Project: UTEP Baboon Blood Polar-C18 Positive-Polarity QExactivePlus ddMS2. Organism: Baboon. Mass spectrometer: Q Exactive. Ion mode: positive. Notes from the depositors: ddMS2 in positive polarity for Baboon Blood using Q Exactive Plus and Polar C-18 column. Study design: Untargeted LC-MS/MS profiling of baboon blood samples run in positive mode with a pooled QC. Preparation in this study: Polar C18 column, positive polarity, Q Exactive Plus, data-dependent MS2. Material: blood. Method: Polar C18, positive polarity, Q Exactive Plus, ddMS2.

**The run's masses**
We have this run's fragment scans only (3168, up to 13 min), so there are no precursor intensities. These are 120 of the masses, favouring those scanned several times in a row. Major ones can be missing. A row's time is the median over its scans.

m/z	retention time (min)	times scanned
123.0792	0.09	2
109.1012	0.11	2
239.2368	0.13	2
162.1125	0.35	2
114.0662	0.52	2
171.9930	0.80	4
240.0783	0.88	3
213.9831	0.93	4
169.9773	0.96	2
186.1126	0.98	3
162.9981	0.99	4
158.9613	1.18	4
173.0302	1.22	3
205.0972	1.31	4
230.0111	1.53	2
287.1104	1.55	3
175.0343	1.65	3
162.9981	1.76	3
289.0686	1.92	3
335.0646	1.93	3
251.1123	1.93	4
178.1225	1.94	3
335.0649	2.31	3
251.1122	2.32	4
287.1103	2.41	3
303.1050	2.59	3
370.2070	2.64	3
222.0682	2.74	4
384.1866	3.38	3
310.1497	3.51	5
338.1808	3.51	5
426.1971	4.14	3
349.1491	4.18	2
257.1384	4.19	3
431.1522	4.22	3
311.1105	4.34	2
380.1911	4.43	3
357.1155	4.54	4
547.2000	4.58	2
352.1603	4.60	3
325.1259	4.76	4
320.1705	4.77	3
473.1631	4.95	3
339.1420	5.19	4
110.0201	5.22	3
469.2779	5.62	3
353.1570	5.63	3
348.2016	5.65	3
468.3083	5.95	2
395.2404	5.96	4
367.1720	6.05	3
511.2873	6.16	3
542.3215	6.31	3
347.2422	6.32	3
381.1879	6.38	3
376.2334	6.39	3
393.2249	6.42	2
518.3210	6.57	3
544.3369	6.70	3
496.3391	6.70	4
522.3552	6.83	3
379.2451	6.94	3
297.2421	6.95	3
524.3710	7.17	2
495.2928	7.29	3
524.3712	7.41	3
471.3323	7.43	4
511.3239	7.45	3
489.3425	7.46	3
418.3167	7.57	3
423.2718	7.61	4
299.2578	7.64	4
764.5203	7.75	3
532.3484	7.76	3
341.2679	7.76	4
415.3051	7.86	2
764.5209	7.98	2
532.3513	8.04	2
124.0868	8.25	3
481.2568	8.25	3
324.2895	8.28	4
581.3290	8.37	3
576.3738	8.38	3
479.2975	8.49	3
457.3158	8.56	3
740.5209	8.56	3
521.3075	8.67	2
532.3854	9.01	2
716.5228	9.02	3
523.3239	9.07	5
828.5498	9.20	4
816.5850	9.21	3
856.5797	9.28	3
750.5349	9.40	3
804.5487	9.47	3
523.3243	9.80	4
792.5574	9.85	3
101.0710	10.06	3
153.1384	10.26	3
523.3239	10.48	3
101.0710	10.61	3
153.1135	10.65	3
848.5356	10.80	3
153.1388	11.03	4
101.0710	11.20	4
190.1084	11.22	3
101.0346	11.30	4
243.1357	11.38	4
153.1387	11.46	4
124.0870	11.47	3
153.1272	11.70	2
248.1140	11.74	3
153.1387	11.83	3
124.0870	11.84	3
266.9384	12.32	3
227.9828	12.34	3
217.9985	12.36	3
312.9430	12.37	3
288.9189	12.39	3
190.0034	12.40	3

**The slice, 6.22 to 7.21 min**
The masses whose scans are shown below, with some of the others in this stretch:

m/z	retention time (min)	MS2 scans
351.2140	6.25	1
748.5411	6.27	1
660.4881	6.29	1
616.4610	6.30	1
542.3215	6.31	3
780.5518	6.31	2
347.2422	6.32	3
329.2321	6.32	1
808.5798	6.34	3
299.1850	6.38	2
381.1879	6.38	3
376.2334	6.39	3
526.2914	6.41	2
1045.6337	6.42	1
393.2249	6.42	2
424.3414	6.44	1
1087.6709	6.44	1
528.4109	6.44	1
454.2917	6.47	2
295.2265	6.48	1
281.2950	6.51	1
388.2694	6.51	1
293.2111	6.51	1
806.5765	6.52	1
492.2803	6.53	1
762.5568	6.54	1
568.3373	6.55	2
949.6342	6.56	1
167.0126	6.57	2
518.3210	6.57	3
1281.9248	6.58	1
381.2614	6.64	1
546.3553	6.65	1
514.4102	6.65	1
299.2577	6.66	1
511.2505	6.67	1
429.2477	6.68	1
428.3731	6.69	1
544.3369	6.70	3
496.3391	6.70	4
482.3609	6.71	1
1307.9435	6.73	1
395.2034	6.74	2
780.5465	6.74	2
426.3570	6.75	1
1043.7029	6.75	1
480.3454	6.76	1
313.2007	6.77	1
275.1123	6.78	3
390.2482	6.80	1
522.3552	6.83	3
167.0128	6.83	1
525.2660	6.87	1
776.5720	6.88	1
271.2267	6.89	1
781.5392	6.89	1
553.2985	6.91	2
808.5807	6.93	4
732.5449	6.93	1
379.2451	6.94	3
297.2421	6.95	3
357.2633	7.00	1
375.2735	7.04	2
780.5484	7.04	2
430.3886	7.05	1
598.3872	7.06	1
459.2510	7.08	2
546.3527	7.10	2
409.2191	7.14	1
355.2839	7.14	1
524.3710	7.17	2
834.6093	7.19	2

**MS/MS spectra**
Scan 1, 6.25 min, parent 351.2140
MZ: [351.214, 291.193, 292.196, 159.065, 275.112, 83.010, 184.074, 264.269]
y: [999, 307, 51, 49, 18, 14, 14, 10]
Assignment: C18H32NaO5+; most likely C18H32O5 as [M+Na]+. No structure assigned.
Peaks:
83.010: C2H4NaO2+
159.065: C7H11O4+
291.193: C16H28NaO3+
351.214: precursor

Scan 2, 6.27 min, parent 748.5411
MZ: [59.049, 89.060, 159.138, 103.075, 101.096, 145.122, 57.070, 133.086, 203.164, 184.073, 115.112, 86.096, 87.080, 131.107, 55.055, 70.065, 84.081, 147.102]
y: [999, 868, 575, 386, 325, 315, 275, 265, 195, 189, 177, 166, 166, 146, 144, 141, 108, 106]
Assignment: C36H78NO14+; most likely C36H74O14 as [M+NH4]+. No structure assigned. Likely class: Organooxygen compounds.
Peaks:
55.055: C4H7+
57.070: C4H9+
59.049: C3H7O+
87.080: C5H11O+
89.060: C4H9O2+
101.096: C6H13O+
103.075: C5H11O2+
115.112: C7H15O+
131.107: C7H15O2+
133.086: C6H13O3+
145.122: C8H17O2+
147.102: C7H15O3+
159.138: C9H19O2+
203.164: C11H23O3+

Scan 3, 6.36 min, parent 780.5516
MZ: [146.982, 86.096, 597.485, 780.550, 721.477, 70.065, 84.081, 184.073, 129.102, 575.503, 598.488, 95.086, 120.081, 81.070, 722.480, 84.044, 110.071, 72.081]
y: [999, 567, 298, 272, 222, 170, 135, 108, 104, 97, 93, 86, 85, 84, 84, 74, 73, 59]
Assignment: C42H80NNaO8P+; most likely C42H80NO8P as [M+Na]+. No structure assigned. Likely class: Glycerophospholipids.
Peaks:
70.065: C4H8N+
72.081: C4H10N+
81.070: C6H9+
84.044: C4H6NO+
84.081: C5H10N+
86.096: C5H12N+
95.086: C7H11+
120.081: C8H10N+
146.982: C2H5NaO4P+
721.477: C39H71NaO8P+
780.550: precursor

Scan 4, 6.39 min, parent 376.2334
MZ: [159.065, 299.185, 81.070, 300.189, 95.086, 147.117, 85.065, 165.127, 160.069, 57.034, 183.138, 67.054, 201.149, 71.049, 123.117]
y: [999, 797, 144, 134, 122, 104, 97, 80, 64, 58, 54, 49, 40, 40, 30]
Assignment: Best ion formula, uncertain: C18H34NO7+.
Peaks:
57.034: C3H5O+
67.054: C5H7+
81.070: C6H9+
85.065: C5H9O+
95.086: C7H11+
147.117: C11H15+
159.065: C7H11O4+
165.127: C11H17O+
183.138: C11H19O2+
201.149: C11H21O3+
299.185: C16H27O5+

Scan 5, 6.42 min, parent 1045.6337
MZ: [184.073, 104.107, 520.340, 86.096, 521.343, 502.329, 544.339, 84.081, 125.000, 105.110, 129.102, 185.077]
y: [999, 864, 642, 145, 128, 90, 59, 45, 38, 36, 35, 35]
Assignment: Low-mass fragments fit 104.107 C5H14NO+, 86.096 C5H12N+. Often a marker: 104.107 (choline); isomers are possible. Formula: undetermined. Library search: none.

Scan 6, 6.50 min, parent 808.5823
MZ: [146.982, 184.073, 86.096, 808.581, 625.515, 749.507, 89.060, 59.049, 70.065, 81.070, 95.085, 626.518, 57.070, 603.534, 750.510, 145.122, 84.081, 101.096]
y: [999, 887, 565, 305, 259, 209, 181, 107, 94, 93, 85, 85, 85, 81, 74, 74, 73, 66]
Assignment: A weak lead: PC 36:2, C44H84NO8P, [M+Na]+. This scan alone may not settle the call.
Peaks:
57.070: C4H9+
59.049: C3H7O+
70.065: C4H8N+
81.070: C6H9+
84.081: C5H10N+
86.096: C5H12N+
95.085: C7H11+
101.096: C6H13O+
145.122: C8H17O2+
146.982: C2H5NaO4P+
749.507: C41H75NaO8P+
808.581: precursor

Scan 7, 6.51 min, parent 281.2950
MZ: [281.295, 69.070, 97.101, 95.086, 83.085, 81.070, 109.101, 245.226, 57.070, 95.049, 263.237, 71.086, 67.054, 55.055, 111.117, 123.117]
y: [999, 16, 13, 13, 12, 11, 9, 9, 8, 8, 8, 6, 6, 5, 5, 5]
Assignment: Best ion formula, uncertain: C18H37N2+.
Peaks:
55.055: C4H7+
57.070: C4H9+
67.054: C5H7+
69.070: C5H9+
71.086: C5H11+
81.070: C6H9+
83.085: C6H11+
95.086: C7H11+
97.101: C7H13+
109.101: C8H13+
111.117: C8H15+
123.117: C9H15+
281.295: precursor

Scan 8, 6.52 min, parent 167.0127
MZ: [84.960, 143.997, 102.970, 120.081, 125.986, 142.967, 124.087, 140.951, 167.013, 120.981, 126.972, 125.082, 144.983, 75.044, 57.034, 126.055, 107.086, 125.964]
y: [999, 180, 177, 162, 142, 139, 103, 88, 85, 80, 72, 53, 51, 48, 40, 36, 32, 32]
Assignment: Reads as inorganic or metal-containing ion.

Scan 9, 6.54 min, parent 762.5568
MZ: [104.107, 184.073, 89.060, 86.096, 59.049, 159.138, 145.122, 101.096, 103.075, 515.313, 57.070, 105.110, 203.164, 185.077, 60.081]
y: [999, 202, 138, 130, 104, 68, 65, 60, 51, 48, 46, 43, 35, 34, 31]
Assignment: Low-mass fragments fit 159.138 C9H19O2+, 145.122 C8H17O2+, 104.107 C5H14NO+, 103.075 C5H11O2+, 101.096 C6H13O+, 89.060 C4H9O2+, 86.096 C5H12N+, 59.049 C3H7O+. Often a marker: 104.107 (choline); isomers are possible. Formula: undetermined. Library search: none.

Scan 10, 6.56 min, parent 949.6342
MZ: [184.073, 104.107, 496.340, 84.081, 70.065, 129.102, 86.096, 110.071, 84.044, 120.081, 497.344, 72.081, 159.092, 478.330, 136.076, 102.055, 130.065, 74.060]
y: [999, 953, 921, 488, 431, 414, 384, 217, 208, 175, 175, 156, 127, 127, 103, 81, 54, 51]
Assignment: Low-mass fragments fit 159.092 C10H11N2+, 136.076 C8H10NO+, 130.065 C9H8N+, 129.102 C6H13N2O+, 120.081 C8H10N+, 110.071 C5H8N3+, 104.107 C5H14NO+, 102.055 C4H8NO2+, 86.096 C5H12N+, 84.081 C5H10N+, 84.044 C4H6NO+, 74.060 C3H8NO+, 72.081 C4H10N+, 70.065 C4H8N+. Often a marker: 120.081 (phenylalanine immonium), 110.071 (histidine immonium), 104.107 (choline); isomers are possible. Formula: undetermined. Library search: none.

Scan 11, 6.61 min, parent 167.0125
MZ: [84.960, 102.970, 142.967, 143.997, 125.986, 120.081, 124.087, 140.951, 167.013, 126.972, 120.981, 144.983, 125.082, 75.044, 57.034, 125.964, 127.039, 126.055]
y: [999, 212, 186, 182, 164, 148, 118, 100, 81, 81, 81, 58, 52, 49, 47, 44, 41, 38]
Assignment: Reads as inorganic or metal-containing ion. This scan alone may not settle the call.

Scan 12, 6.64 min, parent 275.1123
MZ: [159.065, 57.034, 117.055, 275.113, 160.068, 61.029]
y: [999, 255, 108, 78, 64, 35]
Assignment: Best ion formula, uncertain: C12H19O7+. This spectrum alone may not be enough to confirm it.
Peaks:
57.034: C3H5O+
117.055: C5H9O3+
159.065: C7H11O4+
275.113: precursor

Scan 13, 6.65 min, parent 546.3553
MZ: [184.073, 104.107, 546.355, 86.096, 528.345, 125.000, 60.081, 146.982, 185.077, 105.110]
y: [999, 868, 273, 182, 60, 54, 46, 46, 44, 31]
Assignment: Probably LPC 20:3, C28H52NO7P, as [M+H]+.
Peaks:
60.081: C3H10N+
86.096: C5H12N+
104.107: C5H14NO+
125.000: C2H6O4P+
184.073: C5H15NO4P+
528.345: C28H51NO6P+
546.355: precursor

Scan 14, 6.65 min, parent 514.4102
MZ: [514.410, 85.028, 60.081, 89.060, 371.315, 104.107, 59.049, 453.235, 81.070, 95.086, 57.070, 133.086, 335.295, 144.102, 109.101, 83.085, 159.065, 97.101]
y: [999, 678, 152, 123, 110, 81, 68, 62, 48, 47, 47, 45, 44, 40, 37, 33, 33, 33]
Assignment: Fragments are those of a acylcarnitine. Mass fits CAR 22:1;O2, C29H55NO6, as [M+H]+.
Peaks:
57.070: C4H9+
59.049: C3H7O+
60.081: C3H10N+
81.070: C6H9+
83.085: C6H11+
85.028: C4H5O2+
95.086: C7H11+
97.101: C7H13+
104.107: C5H14NO+
109.101: C8H13+
144.102: C7H14NO2+
159.065: C7H11O4+
335.295: C22H39O2+
371.315: C22H43O4+
514.410: precursor

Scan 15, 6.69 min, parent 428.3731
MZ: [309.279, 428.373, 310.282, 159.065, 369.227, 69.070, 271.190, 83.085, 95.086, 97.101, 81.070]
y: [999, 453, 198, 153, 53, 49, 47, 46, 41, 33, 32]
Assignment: Tentatively CCCCCCCCC=CCCCCCCCC(=O)OCC[N+](C)(CCO)CCO or a related isomer (C25H50NO4, [M]+).
Peaks:
69.070: C5H9+
83.085: C6H11+
95.086: C7H11+
159.065: C7H11O4+
271.190: C15H27O4+
309.279: C20H37O2+
428.373: precursor

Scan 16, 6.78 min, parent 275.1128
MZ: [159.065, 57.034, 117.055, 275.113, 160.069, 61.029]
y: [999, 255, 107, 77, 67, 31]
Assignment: Best ion formula, uncertain: C12H19O7+. This spectrum alone may not be enough to confirm it.
Peaks:
57.034: C3H5O+
117.055: C5H9O3+
159.065: C7H11O4+
275.113: precursor

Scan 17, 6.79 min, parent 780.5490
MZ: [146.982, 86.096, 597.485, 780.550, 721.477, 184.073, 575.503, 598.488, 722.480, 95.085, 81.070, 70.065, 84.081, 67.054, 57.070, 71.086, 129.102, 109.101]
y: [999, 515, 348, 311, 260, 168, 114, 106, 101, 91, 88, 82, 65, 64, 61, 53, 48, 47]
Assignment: C42H80NNaO8P+; most likely C42H80NO8P as [M+Na]+. No structure assigned. Likely class: Glycerophospholipids.
Peaks:
57.070: C4H9+
67.054: C5H7+
70.065: C4H8N+
71.086: C5H11+
81.070: C6H9+
84.081: C5H10N+
86.096: C5H12N+
95.085: C7H11+
109.101: C8H13+
146.982: C2H5NaO4P+
721.477: C39H71NaO8P+
780.550: precursor

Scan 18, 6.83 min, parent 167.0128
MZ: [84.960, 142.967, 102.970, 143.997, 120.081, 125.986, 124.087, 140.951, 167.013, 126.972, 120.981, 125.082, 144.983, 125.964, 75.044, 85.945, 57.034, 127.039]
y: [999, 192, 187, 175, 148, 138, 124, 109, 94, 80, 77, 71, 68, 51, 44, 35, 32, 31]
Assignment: Reads as inorganic or metal-containing ion. This scan alone may not settle the call.

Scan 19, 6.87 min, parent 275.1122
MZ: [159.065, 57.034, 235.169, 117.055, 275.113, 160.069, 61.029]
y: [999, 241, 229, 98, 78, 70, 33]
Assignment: Best ion formula, uncertain: C12H19O7+. This spectrum alone may not be enough to confirm it.
Peaks:
57.034: C3H5O+
117.055: C5H9O3+
159.065: C7H11O4+
275.113: precursor

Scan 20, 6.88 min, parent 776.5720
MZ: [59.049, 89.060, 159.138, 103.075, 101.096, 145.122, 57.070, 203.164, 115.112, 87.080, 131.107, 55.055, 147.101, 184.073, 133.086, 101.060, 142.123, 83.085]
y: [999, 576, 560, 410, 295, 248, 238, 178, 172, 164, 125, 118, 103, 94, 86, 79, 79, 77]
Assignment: C38H82NO14+; most likely C38H78O14 as [M+NH4]+. No structure assigned.
Peaks:
55.055: C4H7+
57.070: C4H9+
59.049: C3H7O+
83.085: C6H11+
87.080: C5H11O+
89.060: C4H9O2+
101.060: C5H9O2+
101.096: C6H13O+
103.075: C5H11O2+
115.112: C7H15O+
131.107: C7H15O2+
133.086: C6H13O3+
145.122: C8H17O2+
147.101: C7H15O3+
159.138: C9H19O2+
203.164: C11H23O3+

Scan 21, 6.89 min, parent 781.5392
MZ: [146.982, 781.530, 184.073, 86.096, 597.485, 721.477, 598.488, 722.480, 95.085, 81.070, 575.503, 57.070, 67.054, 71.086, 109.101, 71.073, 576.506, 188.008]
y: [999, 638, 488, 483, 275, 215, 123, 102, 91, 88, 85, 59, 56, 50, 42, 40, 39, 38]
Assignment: Low-mass fragments fit 95.085 C7H11+, 86.096 C5H12N+, 81.070 C6H9+, 67.054 C5H7+, 57.070 C4H9+. Formula: undetermined. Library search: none.

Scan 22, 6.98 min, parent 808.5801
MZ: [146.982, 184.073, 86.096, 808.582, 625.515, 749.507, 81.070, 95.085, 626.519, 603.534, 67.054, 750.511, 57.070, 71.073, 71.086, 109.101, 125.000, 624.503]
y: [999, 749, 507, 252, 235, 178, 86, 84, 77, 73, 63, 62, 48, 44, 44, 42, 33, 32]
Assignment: Best ion formula, uncertain: C44H84NNaO8P+.
Peaks:
57.070: C4H9+
67.054: C5H7+
71.086: C5H11+
81.070: C6H9+
86.096: C5H12N+
95.085: C7H11+
109.101: C8H13+
146.982: C2H5NaO4P+
749.507: C41H75NaO8P+
808.582: precursor

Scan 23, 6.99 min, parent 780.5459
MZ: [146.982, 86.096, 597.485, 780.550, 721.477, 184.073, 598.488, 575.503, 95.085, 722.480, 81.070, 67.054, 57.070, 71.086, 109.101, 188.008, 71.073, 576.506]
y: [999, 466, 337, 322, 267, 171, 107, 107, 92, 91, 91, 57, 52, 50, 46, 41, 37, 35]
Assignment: Best ion formula, uncertain: C40H78NO13+. This spectrum alone may not be enough to confirm it.

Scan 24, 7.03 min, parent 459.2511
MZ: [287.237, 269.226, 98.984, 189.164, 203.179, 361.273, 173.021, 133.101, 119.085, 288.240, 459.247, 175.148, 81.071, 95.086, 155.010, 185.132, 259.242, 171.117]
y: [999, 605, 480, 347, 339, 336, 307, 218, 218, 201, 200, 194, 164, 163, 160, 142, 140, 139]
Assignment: A weak lead: LPA 20:4, C23H39O7P, [M+H]+.
Peaks:
81.071: C6H9+
95.086: C7H11+
98.984: H4O4P+
119.085: C9H11+
133.101: C10H13+
155.010: C3H8O5P+
171.117: C13H15+
173.021: C3H10O6P+
175.148: C13H19+
185.132: C14H17+
189.164: C14H21+
203.179: C15H23+
259.242: C19H31+
269.226: C20H29+
287.237: C20H31O+
361.273: C23H37O3+
459.247: precursor

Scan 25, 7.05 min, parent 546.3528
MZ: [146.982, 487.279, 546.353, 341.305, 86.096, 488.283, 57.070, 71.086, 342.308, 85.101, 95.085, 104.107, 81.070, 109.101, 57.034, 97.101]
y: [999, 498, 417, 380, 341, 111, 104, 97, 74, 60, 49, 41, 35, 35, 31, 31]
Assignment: C26H54NNaO7P+; most likely C26H54NO7P as [M+Na]+. No structure assigned. Likely class: Glycerophospholipids.
Peaks:
57.070: C4H9+
71.086: C5H11+
85.101: C6H13+
86.096: C5H12N+
95.085: C7H11+
104.107: C5H14NO+
146.982: C2H5NaO4P+
341.305: C21H41O3+
487.279: C23H45NaO7P+
546.353: precursor

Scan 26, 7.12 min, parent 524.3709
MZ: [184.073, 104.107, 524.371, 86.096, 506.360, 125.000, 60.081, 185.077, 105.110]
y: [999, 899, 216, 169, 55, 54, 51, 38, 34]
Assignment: Comes out with scan 25, and the two masses fit one molecule, C26H54NO7P, as [M+Na]+ there and [M+H]+ here. Level 3: LPC 18:0 | C26H54NO7P | [M+H]+.
Peaks:
60.081: C3H10N+
86.096: C5H12N+
104.107: C5H14NO+
125.000: C2H6O4P+
184.073: C5H15NO4P+
506.360: C26H53NO6P+
524.371: precursor

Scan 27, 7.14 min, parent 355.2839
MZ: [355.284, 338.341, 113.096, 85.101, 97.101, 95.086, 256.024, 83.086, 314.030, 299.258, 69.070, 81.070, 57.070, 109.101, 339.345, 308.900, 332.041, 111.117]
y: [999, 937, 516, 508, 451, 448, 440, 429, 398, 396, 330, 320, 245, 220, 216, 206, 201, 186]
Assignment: Best ion formula, uncertain: C21H39O4+.
Peaks:
57.070: C4H9+
69.070: C5H9+
81.070: C6H9+
83.086: C6H11+
85.101: C6H13+
95.086: C7H11+
97.101: C7H13+
109.101: C8H13+
111.117: C8H15+
113.096: C7H13O+
299.258: C18H35O3+
355.284: precursor

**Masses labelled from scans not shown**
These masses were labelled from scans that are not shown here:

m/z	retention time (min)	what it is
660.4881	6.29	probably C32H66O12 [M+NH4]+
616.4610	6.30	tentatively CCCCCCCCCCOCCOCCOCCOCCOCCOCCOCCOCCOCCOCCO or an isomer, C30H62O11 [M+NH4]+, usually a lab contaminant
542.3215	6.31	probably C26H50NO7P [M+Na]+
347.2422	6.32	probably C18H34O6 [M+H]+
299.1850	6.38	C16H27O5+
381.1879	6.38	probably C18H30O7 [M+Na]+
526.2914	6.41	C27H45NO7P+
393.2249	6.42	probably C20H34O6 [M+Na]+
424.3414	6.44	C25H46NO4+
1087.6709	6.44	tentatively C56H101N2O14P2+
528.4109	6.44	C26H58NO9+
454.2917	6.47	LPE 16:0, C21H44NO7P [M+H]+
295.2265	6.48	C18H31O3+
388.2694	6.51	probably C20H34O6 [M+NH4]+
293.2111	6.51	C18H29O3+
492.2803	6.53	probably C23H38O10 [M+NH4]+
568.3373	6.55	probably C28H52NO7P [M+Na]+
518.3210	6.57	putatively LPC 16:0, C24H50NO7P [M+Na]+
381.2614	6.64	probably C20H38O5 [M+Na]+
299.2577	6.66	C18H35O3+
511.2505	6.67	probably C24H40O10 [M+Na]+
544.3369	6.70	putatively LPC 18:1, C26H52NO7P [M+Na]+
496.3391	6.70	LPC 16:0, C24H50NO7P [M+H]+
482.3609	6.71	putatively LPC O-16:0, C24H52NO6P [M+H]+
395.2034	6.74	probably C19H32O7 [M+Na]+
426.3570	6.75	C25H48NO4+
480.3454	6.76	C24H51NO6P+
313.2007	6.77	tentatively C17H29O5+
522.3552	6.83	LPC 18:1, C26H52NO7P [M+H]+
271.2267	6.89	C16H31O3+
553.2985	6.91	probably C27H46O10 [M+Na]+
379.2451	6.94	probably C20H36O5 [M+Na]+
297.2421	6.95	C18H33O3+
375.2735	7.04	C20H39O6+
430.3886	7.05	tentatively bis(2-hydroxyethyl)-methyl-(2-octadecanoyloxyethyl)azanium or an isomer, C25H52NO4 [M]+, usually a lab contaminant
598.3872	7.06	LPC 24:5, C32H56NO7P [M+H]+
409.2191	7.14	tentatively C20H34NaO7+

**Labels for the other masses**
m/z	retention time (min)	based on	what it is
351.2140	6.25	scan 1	probably C18H32O5 [M+Na]+
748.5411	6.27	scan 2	probably C36H74O14 [M+NH4]+
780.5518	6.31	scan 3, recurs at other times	probably C42H80NO8P [M+Na]+ (perhaps background, or a peak's tail)
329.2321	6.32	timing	probably [M+H]+ of the molecule that gives 351.2140 (C18H32O5)
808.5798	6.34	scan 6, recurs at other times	tentatively PC 36:2, C44H84NO8P [M+Na]+ (perhaps background, or a peak's tail)
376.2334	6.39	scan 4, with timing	probably [M+NH4]+ of the molecule that gives 381.1879 (C18H30O7)
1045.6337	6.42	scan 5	no label
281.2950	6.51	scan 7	tentatively C18H37N2+
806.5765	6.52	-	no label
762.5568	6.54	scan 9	no label
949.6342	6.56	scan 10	no label
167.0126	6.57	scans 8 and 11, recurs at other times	probably an inorganic or metal-containing ion (perhaps background, or a peak's tail)
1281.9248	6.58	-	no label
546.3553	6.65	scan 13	likely LPC 20:3, C28H52NO7P [M+H]+
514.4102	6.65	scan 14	CAR 22:1;O2, C29H55NO6 [M+H]+
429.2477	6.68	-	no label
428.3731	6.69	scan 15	tentatively CCCCCCCCC=CCCCCCCCC(=O)OCC[N+](C)(CCO)CCO or an isomer, C25H50NO4 [M]+, usually a lab contaminant
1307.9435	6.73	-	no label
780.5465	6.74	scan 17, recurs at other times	probably C42H80NO8P [M+Na]+ (perhaps background, or a peak's tail)
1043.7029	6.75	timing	probably [2M+H]+ of the molecule that gives 522.3552 (LPC 18:1)
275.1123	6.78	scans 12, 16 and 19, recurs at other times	tentatively C12H19O7+ (perhaps background, or a peak's tail)
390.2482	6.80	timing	probably [M+NH4]+ of the molecule that gives 395.2034 (C19H32O7)
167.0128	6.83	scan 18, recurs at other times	probably an inorganic or metal-containing ion (perhaps background, or a peak's tail)
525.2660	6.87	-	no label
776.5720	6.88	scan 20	probably C38H78O14 [M+NH4]+
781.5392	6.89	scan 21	no label
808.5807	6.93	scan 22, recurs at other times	tentatively C44H84NNaO8P+ (perhaps background, or a peak's tail)
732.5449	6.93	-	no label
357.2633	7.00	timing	probably [M+H]+ of the molecule that gives 379.2451 (C20H36O5)
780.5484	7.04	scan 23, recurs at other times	tentatively C40H78NO13+ (perhaps background, or a peak's tail)
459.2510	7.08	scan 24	tentatively LPA 20:4, C23H39O7P [M+H]+
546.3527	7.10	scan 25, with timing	probably [M+Na]+ of the molecule that gives 524.3710 (LPC 18:0)
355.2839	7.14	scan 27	tentatively C21H39O4+
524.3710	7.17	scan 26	LPC 18:0, C26H54NO7P [M+H]+
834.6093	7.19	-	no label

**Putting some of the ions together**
- At 6.25 min, 2 masses probably come from one molecule, C18H32O5: 351.2140 [M+Na]+ and 329.2321 [M+H]+.
- At 6.38 min, 2 masses probably come from one molecule, C18H30O7: 381.1879 [M+Na]+ and 376.2334 [M+NH4]+.
- At 6.74 min, 2 masses probably come from one molecule, C19H32O7: 395.2034 [M+Na]+ and 390.2482 [M+NH4]+.
- At 6.83 min, 2 masses probably come from one molecule, LPC 18:1 (C26H52NO7P): 522.3552 [M+H]+ and 1043.7029 [2M+H]+.
- At 6.94 min, 2 masses probably come from one molecule, C20H36O5: 379.2451 [M+Na]+ and 357.2633 [M+H]+.
- At 7.17 min, 2 masses probably come from one molecule, LPC 18:0 (C26H54NO7P): 524.3710 [M+H]+ and 546.3527 [M+Na]+.